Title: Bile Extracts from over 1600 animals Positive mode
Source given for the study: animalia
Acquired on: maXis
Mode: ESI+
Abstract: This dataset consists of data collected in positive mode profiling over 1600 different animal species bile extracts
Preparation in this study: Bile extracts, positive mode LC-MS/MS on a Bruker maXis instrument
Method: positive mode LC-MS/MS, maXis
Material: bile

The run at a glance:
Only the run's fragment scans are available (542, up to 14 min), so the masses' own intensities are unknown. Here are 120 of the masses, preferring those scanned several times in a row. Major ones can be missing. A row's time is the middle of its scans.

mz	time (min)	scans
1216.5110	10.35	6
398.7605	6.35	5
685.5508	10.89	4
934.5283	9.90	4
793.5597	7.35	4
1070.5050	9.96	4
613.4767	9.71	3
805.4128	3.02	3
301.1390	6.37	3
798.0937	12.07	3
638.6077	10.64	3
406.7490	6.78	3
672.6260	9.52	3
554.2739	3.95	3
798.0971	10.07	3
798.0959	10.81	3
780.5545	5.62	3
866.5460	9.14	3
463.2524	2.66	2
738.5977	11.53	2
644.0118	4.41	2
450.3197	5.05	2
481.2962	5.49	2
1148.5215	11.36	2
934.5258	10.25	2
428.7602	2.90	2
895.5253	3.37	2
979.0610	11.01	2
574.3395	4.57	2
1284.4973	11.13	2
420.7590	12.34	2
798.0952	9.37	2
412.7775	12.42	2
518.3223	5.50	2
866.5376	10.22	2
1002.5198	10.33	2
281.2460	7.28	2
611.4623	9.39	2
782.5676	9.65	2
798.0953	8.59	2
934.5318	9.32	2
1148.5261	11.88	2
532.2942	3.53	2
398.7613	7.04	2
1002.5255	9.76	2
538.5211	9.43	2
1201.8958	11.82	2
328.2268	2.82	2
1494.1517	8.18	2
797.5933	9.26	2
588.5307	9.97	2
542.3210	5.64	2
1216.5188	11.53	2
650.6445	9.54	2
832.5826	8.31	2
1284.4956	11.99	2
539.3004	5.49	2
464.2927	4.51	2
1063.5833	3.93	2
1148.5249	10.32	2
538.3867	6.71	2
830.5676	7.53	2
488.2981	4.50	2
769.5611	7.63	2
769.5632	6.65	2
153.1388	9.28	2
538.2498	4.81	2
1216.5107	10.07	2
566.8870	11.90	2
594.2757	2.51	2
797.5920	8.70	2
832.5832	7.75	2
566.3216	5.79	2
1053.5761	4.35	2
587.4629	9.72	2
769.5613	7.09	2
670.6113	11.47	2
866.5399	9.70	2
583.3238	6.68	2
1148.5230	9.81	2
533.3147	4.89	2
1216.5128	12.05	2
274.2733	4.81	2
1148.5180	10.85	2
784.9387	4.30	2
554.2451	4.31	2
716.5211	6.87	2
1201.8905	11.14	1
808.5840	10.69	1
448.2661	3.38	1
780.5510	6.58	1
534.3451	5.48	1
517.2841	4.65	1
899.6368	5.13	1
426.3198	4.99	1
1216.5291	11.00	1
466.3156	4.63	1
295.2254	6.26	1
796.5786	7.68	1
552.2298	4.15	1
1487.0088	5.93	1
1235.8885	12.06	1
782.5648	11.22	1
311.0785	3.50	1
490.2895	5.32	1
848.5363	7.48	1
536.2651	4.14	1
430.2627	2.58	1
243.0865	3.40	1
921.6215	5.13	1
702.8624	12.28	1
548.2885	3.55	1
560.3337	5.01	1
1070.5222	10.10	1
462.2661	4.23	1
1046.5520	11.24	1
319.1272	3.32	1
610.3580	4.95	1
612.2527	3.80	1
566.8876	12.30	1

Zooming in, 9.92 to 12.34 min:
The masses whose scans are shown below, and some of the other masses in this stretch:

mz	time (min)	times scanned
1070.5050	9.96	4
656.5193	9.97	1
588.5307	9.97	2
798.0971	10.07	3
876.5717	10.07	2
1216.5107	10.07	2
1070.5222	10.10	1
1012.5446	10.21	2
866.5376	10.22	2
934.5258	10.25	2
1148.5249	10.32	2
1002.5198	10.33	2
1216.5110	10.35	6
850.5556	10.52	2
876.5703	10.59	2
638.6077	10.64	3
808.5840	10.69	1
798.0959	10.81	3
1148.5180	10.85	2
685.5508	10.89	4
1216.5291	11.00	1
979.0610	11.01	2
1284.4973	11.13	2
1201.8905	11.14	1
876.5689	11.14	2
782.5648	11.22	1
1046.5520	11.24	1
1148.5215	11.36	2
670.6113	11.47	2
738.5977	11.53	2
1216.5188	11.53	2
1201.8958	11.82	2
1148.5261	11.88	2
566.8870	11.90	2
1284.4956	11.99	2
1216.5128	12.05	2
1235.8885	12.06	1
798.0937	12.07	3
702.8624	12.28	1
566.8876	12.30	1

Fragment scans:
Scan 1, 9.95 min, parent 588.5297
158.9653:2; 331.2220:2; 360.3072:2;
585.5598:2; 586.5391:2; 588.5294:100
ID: Tentative composition C38H70NO3+. A better scan would help confirm this.

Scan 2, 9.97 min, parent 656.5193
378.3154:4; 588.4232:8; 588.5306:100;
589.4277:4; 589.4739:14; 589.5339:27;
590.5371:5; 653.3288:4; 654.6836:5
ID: Likely inorganic or metal-containing ion. A better scan would help confirm this.

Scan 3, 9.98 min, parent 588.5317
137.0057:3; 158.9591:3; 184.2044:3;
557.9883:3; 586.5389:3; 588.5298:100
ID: The ion is C36H71NNaO3+. Another ion of the same compound would help confirm this.

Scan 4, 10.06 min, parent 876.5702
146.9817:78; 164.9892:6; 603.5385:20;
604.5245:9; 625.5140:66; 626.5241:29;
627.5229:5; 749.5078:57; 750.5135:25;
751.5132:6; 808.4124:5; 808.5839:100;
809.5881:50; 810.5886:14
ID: Tentative composition C47H84NNaO10P+. Another ion of the same compound would help confirm this.

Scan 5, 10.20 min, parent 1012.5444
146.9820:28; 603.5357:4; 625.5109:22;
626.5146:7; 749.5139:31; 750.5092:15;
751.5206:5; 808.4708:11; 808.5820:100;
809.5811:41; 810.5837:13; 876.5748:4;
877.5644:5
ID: C53H84NNaO14P+; most likely C53H84NO14P as [M+Na]+. No structure assigned. A better scan would help confirm this.
Possible structures for C53H84NO14P [M+Na]+ (probability):
- Ridaforolimus, COC1CC2CCC(C)C(O)(O2)C(=O)C(=O)N2CCCCC2C(=O)OC(C(C)CC2CCC(OP(C)(C)=O)C(OC)C2)CC(=O)C(C)C=C(C)C(O)C(OC)C(=O)C(C)CC(C)C=CC=CC=C1C, p=0.34
- COC1CC2CCC(C)C(O)(O2)C(=O)C(=O)N2CCCCC2C(=O)OC(C(C)CC2CCC(OP(C)(C)=O)C(OC)C2)CC(=O)C(C)=CC(C)C(O)C(OC)C(=O)C(C)CC(C)C=CC=CC=C1C, p=0.05
- COC1CC2CCC(C)C(O)(O2)C(=O)C(=O)N2CCCCC2C(=O)OC(CCCC2CCC(OP(C)(C)=O)C(OC)C2)CC(=O)C(C)C=C(C)C(O)C(OC)C(=O)C(C)CC(C)C=CC=CC=C1C, p=0.04
- COC1CC2CCC(C)C(O)(O2)C(=O)C(=O)N2CCCCC2C(=O)OC(C(C)CCOC2CCC(OP(C)(C)=O)CC2)CC(=O)C(C)C=C(C)C(O)C(OC)C(=O)C(C)CC(C)C=CC=CC=C1C, p=0.04
- none of these, p=0.53

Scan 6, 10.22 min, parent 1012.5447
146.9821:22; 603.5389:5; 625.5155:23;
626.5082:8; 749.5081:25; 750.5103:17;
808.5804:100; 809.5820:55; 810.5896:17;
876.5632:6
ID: C53H84NNaO14P+; most likely C53H84NO14P as [M+Na]+. No structure assigned. A better scan would help confirm this.
Possible structures for C53H84NO14P [M+Na]+ (probability):
- Ridaforolimus, COC1CC2CCC(C)C(O)(O2)C(=O)C(=O)N2CCCCC2C(=O)OC(C(C)CC2CCC(OP(C)(C)=O)C(OC)C2)CC(=O)C(C)C=C(C)C(O)C(OC)C(=O)C(C)CC(C)C=CC=CC=C1C, p=0.34
- COC1CC2CCC(C)C(O)(O2)C(=O)C(=O)N2CCCCC2C(=O)OC(C(C)CC2CCC(OP(C)(C)=O)C(OC)C2)CC(=O)C(C)=CC(C)C(O)C(OC)C(=O)C(C)CC(C)C=CC=CC=C1C, p=0.05
- COC1CC2CCC(C)C(O)(O2)C(=O)C(=O)N2CCCCC2C(=O)OC(CCCC2CCC(OP(C)(C)=O)C(OC)C2)CC(=O)C(C)C=C(C)C(O)C(OC)C(=O)C(C)CC(C)C=CC=CC=C1C, p=0.04
- COC1CC2CCC(C)C(O)(O2)C(=O)C(=O)N2CCCCC2C(=O)OC(C(C)CCOC2CCC(OP(C)(C)=O)CC2)CC(=O)C(C)C=C(C)C(O)C(OC)C(=O)C(C)CC(C)C=CC=CC=C1C, p=0.04
- none of these, p=0.53

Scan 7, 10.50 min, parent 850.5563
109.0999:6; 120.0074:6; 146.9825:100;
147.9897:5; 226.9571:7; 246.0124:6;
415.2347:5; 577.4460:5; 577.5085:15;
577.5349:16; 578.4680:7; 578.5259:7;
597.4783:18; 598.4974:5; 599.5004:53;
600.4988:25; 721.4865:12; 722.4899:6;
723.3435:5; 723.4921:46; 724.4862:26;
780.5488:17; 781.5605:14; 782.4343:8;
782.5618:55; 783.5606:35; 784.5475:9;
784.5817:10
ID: Tentative composition C45H82NNaO10P+. Another ion of the same compound would help confirm this.

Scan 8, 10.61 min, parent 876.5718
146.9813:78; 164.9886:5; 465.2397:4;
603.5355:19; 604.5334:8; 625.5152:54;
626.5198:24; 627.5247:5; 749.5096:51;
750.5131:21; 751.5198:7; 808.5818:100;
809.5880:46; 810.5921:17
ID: Tentative composition C47H84NNaO10P+. Another ion of the same compound would help confirm this.

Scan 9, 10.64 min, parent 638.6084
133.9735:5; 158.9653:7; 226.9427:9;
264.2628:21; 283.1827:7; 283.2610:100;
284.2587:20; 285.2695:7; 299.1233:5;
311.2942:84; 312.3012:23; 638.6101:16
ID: Peaks explained: 311.2942 C20H39O2+, 283.2610 C18H35O2+. Tentative composition C40H80NO4+.

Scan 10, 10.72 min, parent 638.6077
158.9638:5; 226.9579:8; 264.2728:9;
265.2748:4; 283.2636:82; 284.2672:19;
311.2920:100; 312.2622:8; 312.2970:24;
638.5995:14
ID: Fragment formulas: 311.2920 C20H39O2+, 283.2636 C18H35O2+. Tentative composition C40H80NO4+.

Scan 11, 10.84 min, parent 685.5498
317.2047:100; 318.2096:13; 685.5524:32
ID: C45H74NaO3+; most likely C45H74O3 as [M+Na]+. No structure assigned. Class: Steroids and steroid derivatives.

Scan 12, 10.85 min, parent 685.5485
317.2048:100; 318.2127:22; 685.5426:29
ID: C45H74NaO3+; most likely C45H74O3 as [M+Na]+. No structure assigned. Class: Steroids and steroid derivatives.

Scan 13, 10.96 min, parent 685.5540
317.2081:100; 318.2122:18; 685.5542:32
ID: C45H74NaO3+; most likely C45H74O3 as [M+Na]+. No structure assigned. Class: Steroids and steroid derivatives.

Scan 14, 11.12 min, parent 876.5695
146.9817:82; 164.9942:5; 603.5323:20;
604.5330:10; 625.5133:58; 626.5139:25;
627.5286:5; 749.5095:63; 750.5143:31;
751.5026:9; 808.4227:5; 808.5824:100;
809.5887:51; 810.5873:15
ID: Tentative composition C47H84NNaO10P+. Another ion of the same compound would help confirm this.

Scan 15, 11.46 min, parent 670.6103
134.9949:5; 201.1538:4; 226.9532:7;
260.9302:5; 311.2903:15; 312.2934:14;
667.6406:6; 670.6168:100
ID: Tentative composition C44H80NO3+. A better scan would help confirm this.

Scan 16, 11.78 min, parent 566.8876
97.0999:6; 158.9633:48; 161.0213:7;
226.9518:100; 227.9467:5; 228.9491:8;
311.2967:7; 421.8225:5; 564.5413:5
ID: Likely salt cluster ion.

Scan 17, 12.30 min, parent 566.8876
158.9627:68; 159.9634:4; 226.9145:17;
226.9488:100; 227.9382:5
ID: Likely salt cluster ion.

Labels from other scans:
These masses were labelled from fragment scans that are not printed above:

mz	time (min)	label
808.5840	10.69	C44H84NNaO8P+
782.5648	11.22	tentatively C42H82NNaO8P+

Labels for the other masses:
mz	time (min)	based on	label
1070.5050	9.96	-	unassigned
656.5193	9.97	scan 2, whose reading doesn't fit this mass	unassigned
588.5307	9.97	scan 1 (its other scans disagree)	tentatively C38H70NO3+
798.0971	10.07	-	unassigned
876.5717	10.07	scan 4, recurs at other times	tentatively C47H84NNaO10P+ (perhaps background, or a peak's tail)
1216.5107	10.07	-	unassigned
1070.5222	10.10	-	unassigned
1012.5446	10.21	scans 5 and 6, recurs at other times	probably C53H84NO14P [M+Na]+ (perhaps background, or a peak's tail)
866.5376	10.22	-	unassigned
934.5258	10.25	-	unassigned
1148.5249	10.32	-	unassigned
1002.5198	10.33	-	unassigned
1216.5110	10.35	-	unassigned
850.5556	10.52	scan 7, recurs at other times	tentatively C45H82NNaO10P+ (perhaps background, or a peak's tail)
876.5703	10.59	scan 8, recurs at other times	tentatively C47H84NNaO10P+ (perhaps background, or a peak's tail)
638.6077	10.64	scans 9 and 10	tentatively C40H80NO4+
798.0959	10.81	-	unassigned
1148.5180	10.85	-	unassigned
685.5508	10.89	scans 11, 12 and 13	probably C45H74O3 [M+Na]+
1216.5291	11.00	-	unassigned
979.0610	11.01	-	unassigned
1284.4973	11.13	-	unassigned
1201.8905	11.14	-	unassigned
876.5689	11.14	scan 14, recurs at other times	tentatively C47H84NNaO10P+ (perhaps background, or a peak's tail)
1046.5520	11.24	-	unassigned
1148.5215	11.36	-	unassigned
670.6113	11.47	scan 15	tentatively C44H80NO3+
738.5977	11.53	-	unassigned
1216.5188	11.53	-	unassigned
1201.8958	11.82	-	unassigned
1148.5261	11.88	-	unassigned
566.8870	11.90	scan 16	probably a salt cluster ion
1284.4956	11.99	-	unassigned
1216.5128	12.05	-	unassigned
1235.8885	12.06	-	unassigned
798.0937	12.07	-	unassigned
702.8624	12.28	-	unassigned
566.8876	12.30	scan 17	probably a salt cluster ion